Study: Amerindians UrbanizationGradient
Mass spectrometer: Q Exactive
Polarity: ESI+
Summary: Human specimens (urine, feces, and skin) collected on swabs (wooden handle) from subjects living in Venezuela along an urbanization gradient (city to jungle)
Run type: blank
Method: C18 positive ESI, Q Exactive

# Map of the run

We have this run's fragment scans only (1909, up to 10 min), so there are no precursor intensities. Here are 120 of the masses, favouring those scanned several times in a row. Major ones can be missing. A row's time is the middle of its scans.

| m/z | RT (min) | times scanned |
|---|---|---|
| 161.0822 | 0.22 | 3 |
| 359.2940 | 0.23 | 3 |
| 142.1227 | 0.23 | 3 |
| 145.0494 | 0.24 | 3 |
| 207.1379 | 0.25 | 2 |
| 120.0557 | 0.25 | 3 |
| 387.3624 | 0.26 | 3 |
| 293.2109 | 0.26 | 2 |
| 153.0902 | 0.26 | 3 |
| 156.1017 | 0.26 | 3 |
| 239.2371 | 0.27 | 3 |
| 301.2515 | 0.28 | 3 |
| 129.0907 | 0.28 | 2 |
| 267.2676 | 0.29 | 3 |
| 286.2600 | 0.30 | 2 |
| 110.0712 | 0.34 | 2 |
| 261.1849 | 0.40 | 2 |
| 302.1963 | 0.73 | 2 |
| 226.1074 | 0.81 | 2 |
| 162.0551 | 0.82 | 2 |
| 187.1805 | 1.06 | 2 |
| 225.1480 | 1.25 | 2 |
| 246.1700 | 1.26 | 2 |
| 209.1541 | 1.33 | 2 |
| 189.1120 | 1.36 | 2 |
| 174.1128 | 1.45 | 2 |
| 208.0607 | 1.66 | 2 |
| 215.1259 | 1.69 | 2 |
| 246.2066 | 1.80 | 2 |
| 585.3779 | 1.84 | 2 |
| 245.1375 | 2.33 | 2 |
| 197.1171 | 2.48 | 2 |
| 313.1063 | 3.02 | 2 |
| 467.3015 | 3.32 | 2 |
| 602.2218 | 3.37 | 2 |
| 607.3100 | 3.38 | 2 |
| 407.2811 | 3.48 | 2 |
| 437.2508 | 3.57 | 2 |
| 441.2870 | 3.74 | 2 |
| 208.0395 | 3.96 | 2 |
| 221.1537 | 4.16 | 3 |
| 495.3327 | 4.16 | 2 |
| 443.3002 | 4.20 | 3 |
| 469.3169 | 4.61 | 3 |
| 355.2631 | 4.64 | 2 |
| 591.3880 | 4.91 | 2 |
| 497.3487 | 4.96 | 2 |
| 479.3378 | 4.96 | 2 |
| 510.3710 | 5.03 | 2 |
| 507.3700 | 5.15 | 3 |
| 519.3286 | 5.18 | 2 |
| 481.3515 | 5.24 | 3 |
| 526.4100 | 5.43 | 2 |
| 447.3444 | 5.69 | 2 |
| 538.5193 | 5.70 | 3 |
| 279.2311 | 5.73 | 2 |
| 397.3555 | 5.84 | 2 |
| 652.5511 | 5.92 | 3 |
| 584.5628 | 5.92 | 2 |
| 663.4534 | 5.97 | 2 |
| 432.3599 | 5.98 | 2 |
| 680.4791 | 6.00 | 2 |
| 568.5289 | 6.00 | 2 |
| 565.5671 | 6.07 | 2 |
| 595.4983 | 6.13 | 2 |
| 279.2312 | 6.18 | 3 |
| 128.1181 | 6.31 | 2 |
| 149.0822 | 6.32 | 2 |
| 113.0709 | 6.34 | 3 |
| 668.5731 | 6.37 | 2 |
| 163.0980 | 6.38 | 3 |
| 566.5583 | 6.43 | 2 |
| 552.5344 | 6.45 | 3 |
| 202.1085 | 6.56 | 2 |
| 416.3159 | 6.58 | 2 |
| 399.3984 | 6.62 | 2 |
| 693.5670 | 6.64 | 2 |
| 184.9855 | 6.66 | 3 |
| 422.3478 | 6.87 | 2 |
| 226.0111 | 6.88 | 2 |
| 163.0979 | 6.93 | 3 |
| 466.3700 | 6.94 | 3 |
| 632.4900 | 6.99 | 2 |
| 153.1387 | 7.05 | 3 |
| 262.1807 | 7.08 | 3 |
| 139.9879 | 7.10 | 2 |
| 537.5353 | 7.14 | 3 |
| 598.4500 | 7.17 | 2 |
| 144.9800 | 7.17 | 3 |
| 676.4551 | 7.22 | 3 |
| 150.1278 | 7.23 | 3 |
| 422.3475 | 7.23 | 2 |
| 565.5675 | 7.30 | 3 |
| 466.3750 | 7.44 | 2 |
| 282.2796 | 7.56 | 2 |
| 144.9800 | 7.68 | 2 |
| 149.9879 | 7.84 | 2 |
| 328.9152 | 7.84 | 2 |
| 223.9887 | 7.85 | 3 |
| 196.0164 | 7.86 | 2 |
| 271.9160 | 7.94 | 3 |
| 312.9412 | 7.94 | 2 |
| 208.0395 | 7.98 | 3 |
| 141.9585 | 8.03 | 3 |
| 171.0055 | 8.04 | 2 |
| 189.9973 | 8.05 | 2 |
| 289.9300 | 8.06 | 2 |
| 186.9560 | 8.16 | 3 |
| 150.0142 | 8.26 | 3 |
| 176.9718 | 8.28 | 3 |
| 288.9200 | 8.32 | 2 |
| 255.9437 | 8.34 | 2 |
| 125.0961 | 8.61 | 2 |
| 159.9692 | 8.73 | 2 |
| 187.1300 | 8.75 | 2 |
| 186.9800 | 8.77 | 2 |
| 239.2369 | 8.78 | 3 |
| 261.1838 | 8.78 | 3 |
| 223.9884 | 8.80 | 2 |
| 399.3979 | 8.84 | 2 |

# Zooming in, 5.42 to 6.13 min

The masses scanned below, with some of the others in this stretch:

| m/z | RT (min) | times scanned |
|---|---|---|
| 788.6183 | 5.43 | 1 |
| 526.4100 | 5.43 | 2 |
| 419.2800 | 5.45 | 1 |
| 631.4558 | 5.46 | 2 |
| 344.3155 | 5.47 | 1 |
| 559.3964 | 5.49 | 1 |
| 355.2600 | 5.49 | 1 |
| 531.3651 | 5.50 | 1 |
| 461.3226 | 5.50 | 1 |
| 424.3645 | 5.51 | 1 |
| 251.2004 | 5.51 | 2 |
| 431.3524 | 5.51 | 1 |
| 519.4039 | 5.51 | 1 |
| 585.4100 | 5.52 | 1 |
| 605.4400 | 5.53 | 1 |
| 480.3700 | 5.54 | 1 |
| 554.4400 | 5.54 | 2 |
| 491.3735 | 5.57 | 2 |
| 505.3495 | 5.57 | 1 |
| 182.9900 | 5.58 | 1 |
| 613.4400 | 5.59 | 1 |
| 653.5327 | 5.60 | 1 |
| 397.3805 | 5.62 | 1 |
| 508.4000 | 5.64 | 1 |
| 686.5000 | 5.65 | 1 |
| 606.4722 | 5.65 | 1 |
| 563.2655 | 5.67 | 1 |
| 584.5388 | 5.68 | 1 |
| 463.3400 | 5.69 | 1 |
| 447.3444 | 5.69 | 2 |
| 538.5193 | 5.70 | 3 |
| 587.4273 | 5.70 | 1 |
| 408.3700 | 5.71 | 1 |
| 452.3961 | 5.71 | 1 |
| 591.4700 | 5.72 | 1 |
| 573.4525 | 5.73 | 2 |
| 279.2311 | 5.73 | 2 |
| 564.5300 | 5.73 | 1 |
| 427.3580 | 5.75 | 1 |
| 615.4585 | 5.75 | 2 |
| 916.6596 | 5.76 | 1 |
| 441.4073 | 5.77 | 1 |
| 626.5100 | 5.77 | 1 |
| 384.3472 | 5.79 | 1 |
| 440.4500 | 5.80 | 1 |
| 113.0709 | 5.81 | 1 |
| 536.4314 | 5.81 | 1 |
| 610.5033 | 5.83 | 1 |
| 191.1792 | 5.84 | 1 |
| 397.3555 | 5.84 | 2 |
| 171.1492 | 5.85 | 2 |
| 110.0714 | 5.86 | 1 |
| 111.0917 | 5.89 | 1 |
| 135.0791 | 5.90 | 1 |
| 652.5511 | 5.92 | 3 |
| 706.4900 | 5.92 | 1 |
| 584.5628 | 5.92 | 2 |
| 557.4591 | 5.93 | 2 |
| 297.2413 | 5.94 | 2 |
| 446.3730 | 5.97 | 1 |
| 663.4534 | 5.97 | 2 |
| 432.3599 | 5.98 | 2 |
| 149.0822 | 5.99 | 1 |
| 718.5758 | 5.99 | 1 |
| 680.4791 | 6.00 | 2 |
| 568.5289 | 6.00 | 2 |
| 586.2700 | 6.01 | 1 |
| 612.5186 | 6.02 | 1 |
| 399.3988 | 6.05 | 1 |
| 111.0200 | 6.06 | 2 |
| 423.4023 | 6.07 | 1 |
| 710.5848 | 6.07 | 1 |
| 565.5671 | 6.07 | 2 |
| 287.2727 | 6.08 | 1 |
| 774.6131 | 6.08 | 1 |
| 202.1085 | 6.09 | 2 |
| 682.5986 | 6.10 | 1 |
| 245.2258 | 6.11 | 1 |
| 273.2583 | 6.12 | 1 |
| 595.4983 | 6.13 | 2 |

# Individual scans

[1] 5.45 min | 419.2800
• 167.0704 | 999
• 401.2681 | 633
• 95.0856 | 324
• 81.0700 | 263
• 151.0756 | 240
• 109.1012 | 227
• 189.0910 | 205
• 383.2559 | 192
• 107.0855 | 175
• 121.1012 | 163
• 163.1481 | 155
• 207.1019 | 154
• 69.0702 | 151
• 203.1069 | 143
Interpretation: Composition C25H39O5+; not identified further.
Peak formulas, by exact mass:
69.0702 = C5H9+
81.0700 = C6H9+
95.0856 = C7H11+
107.0855 = C8H11+
109.1012 = C8H13+
151.0756 = C9H11O2+
163.1481 = C12H19+
167.0704 = C9H11O3+
189.0910 = C12H13O2+
203.1069 = C13H15O2+
207.1019 = C12H15O3+
401.2681 = C25H37O4+

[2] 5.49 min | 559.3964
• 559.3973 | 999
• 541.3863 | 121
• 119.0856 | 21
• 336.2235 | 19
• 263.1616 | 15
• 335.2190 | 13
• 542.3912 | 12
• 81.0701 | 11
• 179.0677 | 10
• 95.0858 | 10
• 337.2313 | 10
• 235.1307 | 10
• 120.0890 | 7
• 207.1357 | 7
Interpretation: Likely formula C32H56O6 ([M+Na]+, ion C32H56NaO6+).
Peak formulas, by exact mass:
81.0701 = C6H9+
95.0858 = C7H11+
119.0856 = C9H11+
179.0677 = C8H12NaO3+
207.1357 = C11H20NaO2+
235.1307 = C12H20NaO3+
263.1616 = C14H24NaO3+
335.2190 = C18H32NaO4+
541.3863 = C32H54NaO5+
559.3973 = precursor

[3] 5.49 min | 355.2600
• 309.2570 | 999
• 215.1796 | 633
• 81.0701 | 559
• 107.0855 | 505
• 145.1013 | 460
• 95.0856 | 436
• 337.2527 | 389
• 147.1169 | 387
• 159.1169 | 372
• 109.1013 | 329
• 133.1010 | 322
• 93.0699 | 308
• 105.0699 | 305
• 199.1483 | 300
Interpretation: Composition C17H40O5P+; not identified further. Possibly formed in the source.
Peak formulas, by exact mass:
81.0701 = C6H9+
93.0699 = C7H9+
95.0856 = C7H11+
105.0699 = C8H9+
107.0855 = C8H11+
109.1013 = C8H13+
133.1010 = C10H13+
145.1013 = C11H13+
147.1169 = C11H15+
159.1169 = C12H15+
309.2570 = C16H38O3P+

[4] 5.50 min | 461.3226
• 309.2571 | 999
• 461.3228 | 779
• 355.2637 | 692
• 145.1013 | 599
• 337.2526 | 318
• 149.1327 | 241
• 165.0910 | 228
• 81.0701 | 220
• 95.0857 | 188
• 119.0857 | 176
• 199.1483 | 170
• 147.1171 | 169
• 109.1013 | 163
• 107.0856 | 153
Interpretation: Level 3: C28H44O5 | [M+H]+ | C1CC(O)CC2CCC3C(CC(=O)C4(C)C(C(C)CCC(=O)OCC=CCO)CCC34)C12C or isomer.
Peak formulas, by exact mass:
81.0701 = C6H9+
95.0857 = C7H11+
107.0856 = C8H11+
109.1013 = C8H13+
119.0857 = C9H11+
145.1013 = C11H13+
147.1171 = C11H15+
149.1327 = C11H17+
199.1483 = C15H19+
309.2571 = C23H33+
355.2637 = C24H35O2+
461.3228 = precursor

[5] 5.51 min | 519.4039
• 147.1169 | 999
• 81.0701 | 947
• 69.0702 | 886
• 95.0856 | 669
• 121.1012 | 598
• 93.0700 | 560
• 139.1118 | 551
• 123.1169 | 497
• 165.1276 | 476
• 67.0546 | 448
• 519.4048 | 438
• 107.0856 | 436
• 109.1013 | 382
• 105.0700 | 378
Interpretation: Best ion formula, uncertain: C32H55O5+.
Peak formulas, by exact mass:
67.0546 = C5H7+
69.0702 = C5H9+
81.0701 = C6H9+
93.0700 = C7H9+
95.0856 = C7H11+
105.0700 = C8H9+
107.0856 = C8H11+
109.1013 = C8H13+
123.1169 = C9H15+
139.1118 = C9H15O+
147.1169 = C11H15+
165.1276 = C11H17O+
519.4048 = precursor

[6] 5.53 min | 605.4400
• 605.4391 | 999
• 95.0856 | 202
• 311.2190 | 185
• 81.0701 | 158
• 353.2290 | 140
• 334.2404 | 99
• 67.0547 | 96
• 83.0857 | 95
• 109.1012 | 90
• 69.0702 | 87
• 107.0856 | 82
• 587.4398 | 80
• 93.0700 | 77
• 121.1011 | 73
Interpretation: Best ion formula, uncertain: C36H61O7+. A better scan would help confirm this.
Peak formulas, by exact mass:
67.0547 = C5H7+
69.0702 = C5H9+
81.0701 = C6H9+
83.0857 = C6H11+
93.0700 = C7H9+
95.0856 = C7H11+
107.0856 = C8H11+
109.1012 = C8H13+
605.4391 = precursor

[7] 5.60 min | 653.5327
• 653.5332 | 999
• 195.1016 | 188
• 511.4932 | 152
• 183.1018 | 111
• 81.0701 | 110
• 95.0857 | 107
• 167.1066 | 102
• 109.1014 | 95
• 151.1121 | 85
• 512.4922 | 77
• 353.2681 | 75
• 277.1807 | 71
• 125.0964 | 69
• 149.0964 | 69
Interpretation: Low-mass fragments fit 151.1121 C10H15O+, 109.1014 C8H13+, 95.0857 C7H11+, 81.0701 C6H9+.

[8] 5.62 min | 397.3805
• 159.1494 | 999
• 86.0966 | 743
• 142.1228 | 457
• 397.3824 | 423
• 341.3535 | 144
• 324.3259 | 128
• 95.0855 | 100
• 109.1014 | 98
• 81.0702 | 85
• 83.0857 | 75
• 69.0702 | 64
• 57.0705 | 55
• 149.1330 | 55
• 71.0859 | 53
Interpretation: Composition C24H49N2O2+; not identified further. Possibly formed in the source.
Peak formulas, by exact mass:
57.0705 = C4H9+
69.0702 = C5H9+
71.0859 = C5H11+
81.0702 = C6H9+
83.0857 = C6H11+
86.0966 = C5H12N+
95.0855 = C7H11+
109.1014 = C8H13+
142.1228 = C8H16NO+
149.1330 = C11H17+
159.1494 = C8H19N2O+
324.3259 = C21H42NO+
341.3535 = C21H45N2O+
397.3824 = precursor

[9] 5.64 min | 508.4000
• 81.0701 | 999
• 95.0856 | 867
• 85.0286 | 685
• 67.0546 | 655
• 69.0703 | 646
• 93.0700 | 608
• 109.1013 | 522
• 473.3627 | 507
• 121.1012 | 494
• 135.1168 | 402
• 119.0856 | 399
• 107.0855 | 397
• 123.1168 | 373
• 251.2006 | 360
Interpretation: Level 3: related to the [M+NH4]+ ion of alisol A 24-acetate, CC(=O)OC(C(O)CC(C)C1=C2CC(O)C3C4(C)CCC(=O)C(C)(C)C4CCC3(C)C2(C)CC1)C(C)(C)O, with -C2H2O (-42.0106 Da). 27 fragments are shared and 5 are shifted. Ion C30H54NO5+, neutral C30H50O5. The formula is firmer than the structure.
Peak formulas, by exact mass:
67.0546 = C5H7+
69.0703 = C5H9+
81.0701 = C6H9+
93.0700 = C7H9+
95.0856 = C7H11+
107.0855 = C8H11+
109.1013 = C8H13+
119.0856 = C9H11+
123.1168 = C9H15+
135.1168 = C10H15+
473.3627 = C30H49O4+

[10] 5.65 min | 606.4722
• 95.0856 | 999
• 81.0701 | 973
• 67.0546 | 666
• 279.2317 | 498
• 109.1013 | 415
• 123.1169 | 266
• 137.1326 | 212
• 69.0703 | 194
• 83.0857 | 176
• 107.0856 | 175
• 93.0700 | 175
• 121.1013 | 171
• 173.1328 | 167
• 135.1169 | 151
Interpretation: Best ion formula, uncertain: C36H64NO6+. This ion alone may not settle the call.
Peak formulas, by exact mass:
67.0546 = C5H7+
69.0703 = C5H9+
81.0701 = C6H9+
83.0857 = C6H11+
93.0700 = C7H9+
95.0856 = C7H11+
107.0856 = C8H11+
109.1013 = C8H13+
123.1169 = C9H15+
135.1169 = C10H15+
137.1326 = C10H17+
173.1328 = C13H17+
279.2317 = C18H31O2+

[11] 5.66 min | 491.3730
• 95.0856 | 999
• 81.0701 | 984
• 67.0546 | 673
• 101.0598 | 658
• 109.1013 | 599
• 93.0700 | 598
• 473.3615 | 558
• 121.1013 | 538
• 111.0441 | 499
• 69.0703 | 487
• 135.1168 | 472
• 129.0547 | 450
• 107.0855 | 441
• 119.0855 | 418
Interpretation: Appears at about the same time as scan 9, and together they fit one molecule, C30H50O5, as [M+NH4]+ there and [M+H]+ here. So this ion is probably C30H51O5+.
Peak formulas, by exact mass:
67.0546 = C5H7+
69.0703 = C5H9+
81.0701 = C6H9+
93.0700 = C7H9+
95.0856 = C7H11+
101.0598 = C5H9O2+
107.0855 = C8H11+
109.1013 = C8H13+
111.0441 = C6H7O2+
119.0855 = C9H11+
129.0547 = C6H9O3+
135.1168 = C10H15+
473.3615 = C30H49O4+

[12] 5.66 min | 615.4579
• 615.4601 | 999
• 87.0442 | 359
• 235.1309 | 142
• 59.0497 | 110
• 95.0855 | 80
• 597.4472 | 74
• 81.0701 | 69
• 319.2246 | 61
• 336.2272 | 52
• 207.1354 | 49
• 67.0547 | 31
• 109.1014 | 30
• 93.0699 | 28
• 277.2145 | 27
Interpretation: Likely formula C36H64O6 ([M+Na]+, ion C36H64NaO6+).
Peak formulas, by exact mass:
59.0497 = C3H7O+
67.0547 = C5H7+
81.0701 = C6H9+
87.0442 = C4H7O2+
93.0699 = C7H9+
95.0855 = C7H11+
109.1014 = C8H13+
207.1354 = C11H20NaO2+
235.1309 = C12H20NaO3+
277.2145 = C16H30NaO2+
319.2246 = C18H32NaO3+
597.4472 = C36H62NaO5+
615.4601 = precursor

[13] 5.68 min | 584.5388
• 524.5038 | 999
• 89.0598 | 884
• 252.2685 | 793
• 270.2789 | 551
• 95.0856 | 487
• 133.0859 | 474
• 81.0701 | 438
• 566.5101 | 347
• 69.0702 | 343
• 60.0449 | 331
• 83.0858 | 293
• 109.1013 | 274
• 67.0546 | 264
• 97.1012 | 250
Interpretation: Low-mass fragments fit 109.1013 C8H13+, 97.1012 C7H13+, 95.0856 C7H11+, 89.0598 C4H9O2+, 83.0858 C6H11+, 81.0701 C6H9+, 69.0702 C5H9+, 67.0546 C5H7+, 60.0449 C2H6NO+. Possible markers: 89.0598 (polyethylene glycol unit).

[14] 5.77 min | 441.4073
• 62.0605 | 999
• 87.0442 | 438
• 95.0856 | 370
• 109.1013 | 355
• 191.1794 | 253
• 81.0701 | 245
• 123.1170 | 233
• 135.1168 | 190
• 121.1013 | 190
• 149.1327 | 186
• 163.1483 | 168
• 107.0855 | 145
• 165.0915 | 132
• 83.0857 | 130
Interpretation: Composition C31H53O+; not identified further.
Peak formulas, by exact mass:
81.0701 = C6H9+
83.0857 = C6H11+
95.0856 = C7H11+
107.0855 = C8H11+
109.1013 = C8H13+
123.1170 = C9H15+
135.1168 = C10H15+
149.1327 = C11H17+
163.1483 = C12H19+
191.1794 = C14H23+
Candidates for C31H52O [M+H]+, with the chance of each:
0.10 24-methylenecycloartanol, C=C(CCC(C)C1CCC2(C)C3CCC4C(C)(C)C(O)CCC45CC35CCC12C)C(C)C
0.06 Eburicol, C=C(CCC(C)C1CCC2(C)C3=C(CCC12C)C1(C)CCC(O)C(C)(C)C1CC3)C(C)C
0.84 something else

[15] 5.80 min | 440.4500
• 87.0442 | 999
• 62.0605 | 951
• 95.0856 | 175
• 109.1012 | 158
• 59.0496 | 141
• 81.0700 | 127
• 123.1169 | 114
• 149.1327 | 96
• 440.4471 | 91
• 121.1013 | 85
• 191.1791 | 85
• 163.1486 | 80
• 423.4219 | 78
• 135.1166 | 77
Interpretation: Low-mass fragments fit 163.1486 C12H19+, 149.1327 C11H17+, 135.1166 C10H15+, 123.1169 C9H15+, 109.1012 C8H13+, 95.0856 C7H11+, 87.0442 C4H7O2+, 81.0700 C6H9+, 62.0605 C2H8NO+, 59.0496 C3H7O+.

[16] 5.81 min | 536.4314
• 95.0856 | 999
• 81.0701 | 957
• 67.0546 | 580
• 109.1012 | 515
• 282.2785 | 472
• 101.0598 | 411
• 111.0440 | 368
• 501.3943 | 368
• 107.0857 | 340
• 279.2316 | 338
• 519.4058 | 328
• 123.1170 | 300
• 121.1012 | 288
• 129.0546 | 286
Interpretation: Best ion formula, uncertain: C32H58NO5+. This ion alone may not settle the call.
Peak formulas, by exact mass:
67.0546 = C5H7+
81.0701 = C6H9+
95.0856 = C7H11+
101.0598 = C5H9O2+
107.0857 = C8H11+
109.1012 = C8H13+
111.0440 = C6H7O2+
123.1170 = C9H15+
129.0546 = C6H9O3+
279.2316 = C18H31O2+
282.2785 = C18H36NO+
501.3943 = C32H53O4+
519.4058 = C32H55O5+

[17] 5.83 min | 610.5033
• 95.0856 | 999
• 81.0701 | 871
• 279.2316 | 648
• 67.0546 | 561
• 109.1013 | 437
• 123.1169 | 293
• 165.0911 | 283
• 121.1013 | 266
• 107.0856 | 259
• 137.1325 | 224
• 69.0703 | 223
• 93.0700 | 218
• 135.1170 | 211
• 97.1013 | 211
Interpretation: Comes out with scan 12, and together they fit one molecule, C36H64O6, as [M+Na]+ there and [M+NH4]+ here. A weak lead: FA 36:4;O4, C36H64O6, [M+NH4]+.
Peak formulas, by exact mass:
67.0546 = C5H7+
69.0703 = C5H9+
81.0701 = C6H9+
93.0700 = C7H9+
95.0856 = C7H11+
97.1013 = C7H13+
107.0856 = C8H11+
109.1013 = C8H13+
123.1169 = C9H15+
135.1170 = C10H15+
137.1325 = C10H17+
165.0911 = C10H13O2+
279.2316 = C18H31O2+

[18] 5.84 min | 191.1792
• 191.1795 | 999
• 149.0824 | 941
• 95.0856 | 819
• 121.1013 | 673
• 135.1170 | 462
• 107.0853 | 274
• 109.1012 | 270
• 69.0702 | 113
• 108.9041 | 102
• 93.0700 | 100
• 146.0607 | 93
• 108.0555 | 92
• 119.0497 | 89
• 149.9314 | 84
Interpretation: Composition C14H23+; not identified further.
Peak formulas, by exact mass:
69.0702 = C5H9+
93.0700 = C7H9+
95.0856 = C7H11+
107.0853 = C8H11+
109.1012 = C8H13+
135.1170 = C10H15+
191.1795 = precursor
Candidates for C14H24O [M+H-H2O]+, with the chance of each:
0.10 CC1(C)CCCC2(C)C(CO)=CCCC12
0.90 something else

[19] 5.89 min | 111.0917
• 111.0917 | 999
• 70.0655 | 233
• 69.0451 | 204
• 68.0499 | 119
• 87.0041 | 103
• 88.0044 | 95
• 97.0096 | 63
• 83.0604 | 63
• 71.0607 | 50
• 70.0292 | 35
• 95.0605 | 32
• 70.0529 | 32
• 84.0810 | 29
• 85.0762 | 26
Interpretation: Composition C6H11N2+; not identified further.
Peak formulas, by exact mass:
68.0499 = C4H6N+
69.0451 = C3H5N2+
70.0655 = C4H8N+
71.0607 = C3H7N2+
83.0604 = C4H7N2+
84.0810 = C5H10N+
85.0762 = C4H9N2+
95.0605 = C5H7N2+
111.0917 = precursor

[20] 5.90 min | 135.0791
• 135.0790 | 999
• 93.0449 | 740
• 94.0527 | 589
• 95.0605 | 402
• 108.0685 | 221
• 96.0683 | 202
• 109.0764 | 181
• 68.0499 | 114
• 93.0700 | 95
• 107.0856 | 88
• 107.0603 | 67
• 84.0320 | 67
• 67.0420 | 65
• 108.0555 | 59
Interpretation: Mass differences fit HCN to 108.0685, CO to 107.0856. Low-mass fragments fit 108.0555 C5H6N3+, 107.0856 C8H11+, 107.0603 C6H7N2+, 95.0605 C5H7N2+, 93.0700 C7H9+, 93.0449 C5H5N2+, 68.0499 C4H6N+.

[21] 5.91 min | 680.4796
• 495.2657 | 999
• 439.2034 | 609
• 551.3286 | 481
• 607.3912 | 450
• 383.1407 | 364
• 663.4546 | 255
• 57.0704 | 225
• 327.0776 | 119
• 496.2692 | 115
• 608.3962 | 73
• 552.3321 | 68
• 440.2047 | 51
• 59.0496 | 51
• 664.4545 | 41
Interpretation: [M+NH4]+ of C42H63O4P, probably Tris(2,4-di-tert-butylphenyl)phosphate, CC(C)(C)c1ccc(OP(=O)(Oc2ccc(C(C)(C)C)cc2C(C)(C)C)Oc2ccc(C(C)(C)C)cc2C(C)(C)C)c(C(C)(C)C)c1.
Peak formulas, by exact mass:
57.0704 = C4H9+
59.0496 = C3H7O+
327.0776 = C18H16O4P+
383.1407 = C22H24O4P+
439.2034 = C26H32O4P+
495.2657 = C30H40O4P+
551.3286 = C34H48O4P+
607.3912 = C38H56O4P+
663.4546 = C42H64O4P+
Candidates for C42H63O4P [M+NH4]+, with the chance of each:
0.85 Tris(2,4-di-tert-butylphenyl)phosphate, CC(C)(C)c1ccc(OP(=O)(Oc2ccc(C(C)(C)C)cc2C(C)(C)C)Oc2ccc(C(C)(C)C)cc2C(C)(C)C)c(C(C)(C)C)c1
0.15 something else

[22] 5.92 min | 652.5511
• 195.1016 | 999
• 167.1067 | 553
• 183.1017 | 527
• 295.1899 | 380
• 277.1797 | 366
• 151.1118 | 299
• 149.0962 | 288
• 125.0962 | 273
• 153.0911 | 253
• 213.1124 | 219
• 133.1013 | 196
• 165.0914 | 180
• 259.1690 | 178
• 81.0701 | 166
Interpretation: Ranked ion formulas (unconfirmed): C39H74NO6+, score 0.70. The first would be C39H70O6 as [M+NH4]+. Under C39H74NO6+: fragment formulas: 295.1899 C17H27O4+, 277.1797 C17H25O3+, 259.1690 C17H23O2+, 213.1124 C11H17O4+, 195.1016 C11H15O3+, 183.1017 C10H15O3+, 167.1067 C10H15O2+, 165.0914 C10H13O2+, 153.0911 C9H13O2+, 151.1118 C10H15O+, 149.0962 C10H13O+, 133.1013 C10H13+, 125.0962 C8H13O+, 81.0701 C6H9+.

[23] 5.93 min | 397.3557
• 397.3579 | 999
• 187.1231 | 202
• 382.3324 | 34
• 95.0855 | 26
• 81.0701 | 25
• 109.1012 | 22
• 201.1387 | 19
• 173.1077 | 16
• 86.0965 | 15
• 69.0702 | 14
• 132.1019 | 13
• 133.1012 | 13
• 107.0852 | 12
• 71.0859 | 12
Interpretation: Low-mass fragments fit 133.1012 C10H13+, 109.1012 C8H13+, 107.0852 C8H11+, 95.0855 C7H11+, 86.0965 C5H12N+, 81.0701 C6H9+, 71.0859 C5H11+, 69.0702 C5H9+.

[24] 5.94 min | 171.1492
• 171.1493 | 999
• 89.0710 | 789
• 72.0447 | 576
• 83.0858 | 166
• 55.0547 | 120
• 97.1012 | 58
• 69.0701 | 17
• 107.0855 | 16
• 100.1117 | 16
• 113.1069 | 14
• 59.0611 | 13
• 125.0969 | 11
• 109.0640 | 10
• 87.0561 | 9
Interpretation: Likely formula C9H18N2O ([M+H]+, ion C9H19N2O+).
Peak formulas, by exact mass:
55.0547 = C4H7+
72.0447 = C3H6NO+
83.0858 = C6H11+
89.0710 = C3H9N2O+
97.1012 = C7H13+
171.1493 = precursor
Candidates for C9H18N2O [M+H]+, with the chance of each:
0.28 3-Cyclohexyl-1,1-dimethylurea, CN(C)C(=O)NC1CCCCC1
0.72 something else

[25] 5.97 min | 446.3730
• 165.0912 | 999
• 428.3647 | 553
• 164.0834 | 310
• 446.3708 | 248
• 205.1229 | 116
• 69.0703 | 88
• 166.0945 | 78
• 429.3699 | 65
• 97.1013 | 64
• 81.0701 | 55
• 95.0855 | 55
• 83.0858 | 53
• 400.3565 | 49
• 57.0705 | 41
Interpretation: Ion C27H48N3O2+; neutral C27H47N3O2, RDBE 6; structure open.
Peak formulas, by exact mass:
57.0705 = C4H9+
69.0703 = C5H9+
81.0701 = C6H9+
83.0858 = C6H11+
95.0855 = C7H11+
97.1013 = C7H13+
164.0834 = C10H12O2+•
165.0912 = C10H13O2+
205.1229 = C13H17O2+
428.3647 = C27H46N3O+
446.3708 = precursor

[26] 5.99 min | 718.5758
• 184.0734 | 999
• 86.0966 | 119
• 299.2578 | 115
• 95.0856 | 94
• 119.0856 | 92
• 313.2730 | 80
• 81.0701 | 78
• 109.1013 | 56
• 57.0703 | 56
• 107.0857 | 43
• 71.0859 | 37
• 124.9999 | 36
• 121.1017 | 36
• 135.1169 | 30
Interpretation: Level 3: PC O-32:1 | C40H80NO7P | [M+H]+. Sum composition; the individual chains are not resolved.
Peak formulas, by exact mass:
57.0703 = C4H9+
81.0701 = C6H9+
86.0966 = C5H12N+
95.0856 = C7H11+
107.0857 = C8H11+
109.1013 = C8H13+
119.0856 = C9H11+
184.0734 = C5H15NO4P+
299.2578 = C18H35O3+
313.2730 = C19H37O3+

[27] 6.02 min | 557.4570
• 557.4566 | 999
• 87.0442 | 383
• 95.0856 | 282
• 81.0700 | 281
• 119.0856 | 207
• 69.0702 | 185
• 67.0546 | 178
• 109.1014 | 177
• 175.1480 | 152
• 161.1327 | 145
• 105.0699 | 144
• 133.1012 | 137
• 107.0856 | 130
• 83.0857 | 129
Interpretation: Composition C36H61O4+; not identified further. Likely class: Fatty Acyls.
Peak formulas, by exact mass:
67.0546 = C5H7+
69.0702 = C5H9+
81.0700 = C6H9+
83.0857 = C6H11+
87.0442 = C4H7O2+
95.0856 = C7H11+
105.0699 = C8H9+
107.0856 = C8H11+
109.1014 = C8H13+
119.0856 = C9H11+
133.1012 = C10H13+
161.1327 = C12H17+
175.1480 = C13H19+
557.4566 = precursor

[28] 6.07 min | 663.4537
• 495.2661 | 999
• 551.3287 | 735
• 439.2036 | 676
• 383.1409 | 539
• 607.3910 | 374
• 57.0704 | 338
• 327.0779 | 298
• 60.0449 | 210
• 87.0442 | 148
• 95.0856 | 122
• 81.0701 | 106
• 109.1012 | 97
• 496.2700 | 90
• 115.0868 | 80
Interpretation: Appears at about the same time as scan 21, and the two masses fit one molecule, C42H63O4P, as [M+NH4]+ there and [M+H]+ here. Without that clue: Mass differences fit C4H8 to 607.3910. Low-mass fragments fit 115.0868 C5H11N2O+, 109.1012 C8H13+, 95.0856 C7H11+, 87.0442 C4H7O2+, 81.0701 C6H9+, 60.0449 C2H6NO+, 57.0704 C4H9+.

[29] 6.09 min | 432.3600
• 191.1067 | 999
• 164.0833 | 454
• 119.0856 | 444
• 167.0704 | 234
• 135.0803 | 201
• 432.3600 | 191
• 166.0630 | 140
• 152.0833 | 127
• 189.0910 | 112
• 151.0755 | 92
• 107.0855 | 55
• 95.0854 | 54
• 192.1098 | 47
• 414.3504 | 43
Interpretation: Ranked ion formulas (unconfirmed): C24H51NO3P+, score 0.35; C26H46N3O2+, score 0.09. Low-mass fragments fit 119.0856 C9H11+, 107.0855 C8H11+, 95.0854 C7H11+.

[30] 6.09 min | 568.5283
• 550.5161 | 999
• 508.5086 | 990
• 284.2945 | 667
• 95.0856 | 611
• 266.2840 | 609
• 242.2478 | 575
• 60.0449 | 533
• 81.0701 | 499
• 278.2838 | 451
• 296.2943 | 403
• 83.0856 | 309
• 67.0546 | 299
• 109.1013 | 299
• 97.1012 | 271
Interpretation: Likely formula C35H69NO4 ([M+H]+, ion C35H70NO4+).
Peak formulas, by exact mass:
60.0449 = C2H6NO+
67.0546 = C5H7+
81.0701 = C6H9+
83.0856 = C6H11+
95.0856 = C7H11+
97.1012 = C7H13+
109.1013 = C8H13+
242.2478 = C15H32NO+
266.2840 = C18H36N+
278.2838 = C19H36N+
284.2945 = C18H38NO+
296.2943 = C19H38NO+
508.5086 = C33H66NO2+

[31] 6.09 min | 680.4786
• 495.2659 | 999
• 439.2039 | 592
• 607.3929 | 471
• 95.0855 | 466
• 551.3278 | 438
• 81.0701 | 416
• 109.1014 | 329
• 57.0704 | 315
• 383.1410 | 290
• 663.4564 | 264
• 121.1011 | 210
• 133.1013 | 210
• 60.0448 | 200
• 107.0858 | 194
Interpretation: Best ion formula, uncertain: C42H67NO4P+. A better scan would help confirm this.
Peak formulas, by exact mass:
57.0704 = C4H9+
81.0701 = C6H9+
95.0855 = C7H11+
107.0858 = C8H11+
109.1014 = C8H13+
133.1013 = C10H13+
383.1410 = C22H24O4P+
439.2039 = C26H32O4P+
495.2659 = C30H40O4P+
551.3278 = C34H48O4P+
607.3929 = C38H56O4P+
663.4564 = C42H64O4P+

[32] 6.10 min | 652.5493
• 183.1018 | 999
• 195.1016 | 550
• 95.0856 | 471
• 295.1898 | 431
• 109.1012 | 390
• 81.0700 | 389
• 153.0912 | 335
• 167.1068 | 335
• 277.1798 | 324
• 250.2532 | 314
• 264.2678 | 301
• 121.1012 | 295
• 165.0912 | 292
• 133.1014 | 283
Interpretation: Best ion formula, uncertain: C37H75NNaO6+. This ion alone may not settle the call.
Peak formulas, by exact mass:
81.0700 = C6H9+
95.0856 = C7H11+
109.1012 = C8H13+
133.1014 = C10H13+
153.0912 = C9H13O2+
165.0912 = C10H13O2+
167.1068 = C10H15O2+
183.1018 = C10H15O3+
195.1016 = C11H15O3+
250.2532 = C17H32N+
277.1798 = C17H25O3+

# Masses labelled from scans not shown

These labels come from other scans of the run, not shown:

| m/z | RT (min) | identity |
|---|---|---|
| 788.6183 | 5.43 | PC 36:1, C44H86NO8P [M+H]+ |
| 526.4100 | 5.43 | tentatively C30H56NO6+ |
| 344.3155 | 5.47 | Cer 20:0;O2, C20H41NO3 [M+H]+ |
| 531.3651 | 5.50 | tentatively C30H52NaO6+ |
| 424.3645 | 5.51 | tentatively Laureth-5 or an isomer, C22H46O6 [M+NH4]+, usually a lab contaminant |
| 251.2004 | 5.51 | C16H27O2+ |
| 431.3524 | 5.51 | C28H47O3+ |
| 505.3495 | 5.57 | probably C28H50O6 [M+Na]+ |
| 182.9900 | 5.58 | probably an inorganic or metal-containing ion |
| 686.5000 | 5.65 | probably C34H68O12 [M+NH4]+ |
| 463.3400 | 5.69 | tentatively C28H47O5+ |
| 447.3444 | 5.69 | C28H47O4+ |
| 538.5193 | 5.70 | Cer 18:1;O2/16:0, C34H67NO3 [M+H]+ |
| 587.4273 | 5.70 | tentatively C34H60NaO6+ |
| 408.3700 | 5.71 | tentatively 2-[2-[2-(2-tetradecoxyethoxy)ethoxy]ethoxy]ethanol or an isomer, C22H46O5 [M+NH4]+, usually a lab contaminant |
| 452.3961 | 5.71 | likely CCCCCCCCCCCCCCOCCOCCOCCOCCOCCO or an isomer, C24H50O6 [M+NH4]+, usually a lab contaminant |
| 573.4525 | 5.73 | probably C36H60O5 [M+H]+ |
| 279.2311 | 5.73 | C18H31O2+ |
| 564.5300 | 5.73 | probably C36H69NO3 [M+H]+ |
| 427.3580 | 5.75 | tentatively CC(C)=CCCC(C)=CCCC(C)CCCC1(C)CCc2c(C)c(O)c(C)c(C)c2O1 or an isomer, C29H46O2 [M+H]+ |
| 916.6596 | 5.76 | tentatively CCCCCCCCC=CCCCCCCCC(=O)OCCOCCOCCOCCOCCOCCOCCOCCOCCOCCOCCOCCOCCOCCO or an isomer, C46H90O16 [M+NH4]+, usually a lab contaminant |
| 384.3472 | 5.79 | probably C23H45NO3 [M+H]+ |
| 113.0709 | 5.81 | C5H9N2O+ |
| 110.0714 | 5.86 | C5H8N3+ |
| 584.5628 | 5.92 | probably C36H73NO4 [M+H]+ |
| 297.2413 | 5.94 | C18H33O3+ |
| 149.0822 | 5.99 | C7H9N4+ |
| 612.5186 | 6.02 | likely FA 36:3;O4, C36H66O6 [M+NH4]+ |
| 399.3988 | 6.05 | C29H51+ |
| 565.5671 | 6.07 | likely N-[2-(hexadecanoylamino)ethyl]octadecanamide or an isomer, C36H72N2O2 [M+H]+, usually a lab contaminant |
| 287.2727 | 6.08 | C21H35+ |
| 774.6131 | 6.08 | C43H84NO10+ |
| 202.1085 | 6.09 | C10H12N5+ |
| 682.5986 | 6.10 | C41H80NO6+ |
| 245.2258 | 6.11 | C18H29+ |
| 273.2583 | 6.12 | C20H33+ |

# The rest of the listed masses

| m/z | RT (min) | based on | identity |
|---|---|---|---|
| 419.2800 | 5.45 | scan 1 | C25H39O5+ |
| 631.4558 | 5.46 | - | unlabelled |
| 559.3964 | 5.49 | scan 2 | probably C32H56O6 [M+Na]+ |
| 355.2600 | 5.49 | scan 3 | probably C17H40O5P+ |
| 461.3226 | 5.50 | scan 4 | tentatively CC(CCC(=O)OCC=CCO)C1CCC2C3CCC4CC(O)CCC4(C)C3CC(=O)C12C or an isomer, C28H44O5 [M+H]+ |
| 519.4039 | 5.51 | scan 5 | tentatively C32H55O5+ |
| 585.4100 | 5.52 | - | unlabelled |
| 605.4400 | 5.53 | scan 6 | tentatively C36H61O7+ |
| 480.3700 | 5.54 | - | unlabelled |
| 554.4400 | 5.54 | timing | probably [M+NH4]+ of the molecule that gives 559.3964 (C32H56O6) |
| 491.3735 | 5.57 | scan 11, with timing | probably [M+H]+ of the molecule that gives 508.4000 (C30H50O5) |
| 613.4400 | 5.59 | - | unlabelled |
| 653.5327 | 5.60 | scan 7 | unlabelled |
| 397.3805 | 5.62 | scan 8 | C24H49N2O2+ |
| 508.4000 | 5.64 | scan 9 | probably C30H50O5 [M+NH4]+ |
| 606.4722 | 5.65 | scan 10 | tentatively C36H64NO6+ |
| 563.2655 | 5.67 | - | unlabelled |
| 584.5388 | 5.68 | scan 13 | unlabelled |
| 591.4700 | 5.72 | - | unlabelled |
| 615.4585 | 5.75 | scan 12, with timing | probably [M+Na]+ of the molecule that gives 610.5033 (tentatively FA 36:4;O4) |
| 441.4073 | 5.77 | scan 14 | C31H53O+ |
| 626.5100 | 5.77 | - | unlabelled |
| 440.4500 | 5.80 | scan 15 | unlabelled |
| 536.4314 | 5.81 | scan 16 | tentatively C32H58NO5+ |
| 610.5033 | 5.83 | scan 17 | tentatively FA 36:4;O4, C36H64O6 [M+NH4]+ |
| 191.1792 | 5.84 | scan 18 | C14H23+ |
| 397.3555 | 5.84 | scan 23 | unlabelled |
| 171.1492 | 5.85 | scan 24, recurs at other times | probably C9H18N2O [M+H]+ (perhaps background, or a peak's tail) |
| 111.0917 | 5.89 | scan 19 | C6H11N2+ |
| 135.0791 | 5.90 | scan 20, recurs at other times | unlabelled (perhaps background, or a peak's tail) |
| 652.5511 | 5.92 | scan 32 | tentatively C37H75NNaO6+ |
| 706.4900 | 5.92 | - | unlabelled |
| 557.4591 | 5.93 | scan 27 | C36H61O4+ |
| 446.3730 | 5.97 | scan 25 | C27H48N3O2+ |
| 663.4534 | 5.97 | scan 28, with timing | probably [M+H]+ of the molecule that gives 680.4791 (likely Tris(2,4-di-tert-butylphenyl)phosphate), usually a lab contaminant |
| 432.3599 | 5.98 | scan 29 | unlabelled |
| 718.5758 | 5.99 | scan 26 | PC O-32:1, C40H80NO7P [M+H]+ |
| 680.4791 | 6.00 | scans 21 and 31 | likely Tris(2,4-di-tert-butylphenyl)phosphate, C42H63O4P [M+NH4]+, usually a lab contaminant |
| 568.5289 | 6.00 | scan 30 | probably C35H69NO4 [M+H]+ |
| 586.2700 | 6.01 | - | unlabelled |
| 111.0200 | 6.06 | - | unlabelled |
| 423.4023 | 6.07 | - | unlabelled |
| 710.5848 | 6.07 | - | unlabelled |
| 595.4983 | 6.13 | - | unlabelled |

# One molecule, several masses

- At 5.49 min, 2 masses probably come from one molecule, C32H56O6: 559.3964 [M+Na]+ and 554.4400 [M+NH4]+.
- At 5.64 min, 2 masses probably come from one molecule, C30H50O5: 508.4000 [M+NH4]+ and 491.3735 [M+H]+.
- At 5.83 min, 2 masses probably come from one molecule, tentatively FA 36:4;O4 (C36H64O6): 610.5033 [M+NH4]+ and 615.4585 [M+Na]+.
- At 6.00 min, 2 masses probably come from one molecule, likely Tris(2,4-di-tert-butylphenyl)phosphate (C42H63O4P), usually a lab contaminant: 680.4791 [M+NH4]+ and 663.4534 [M+H]+.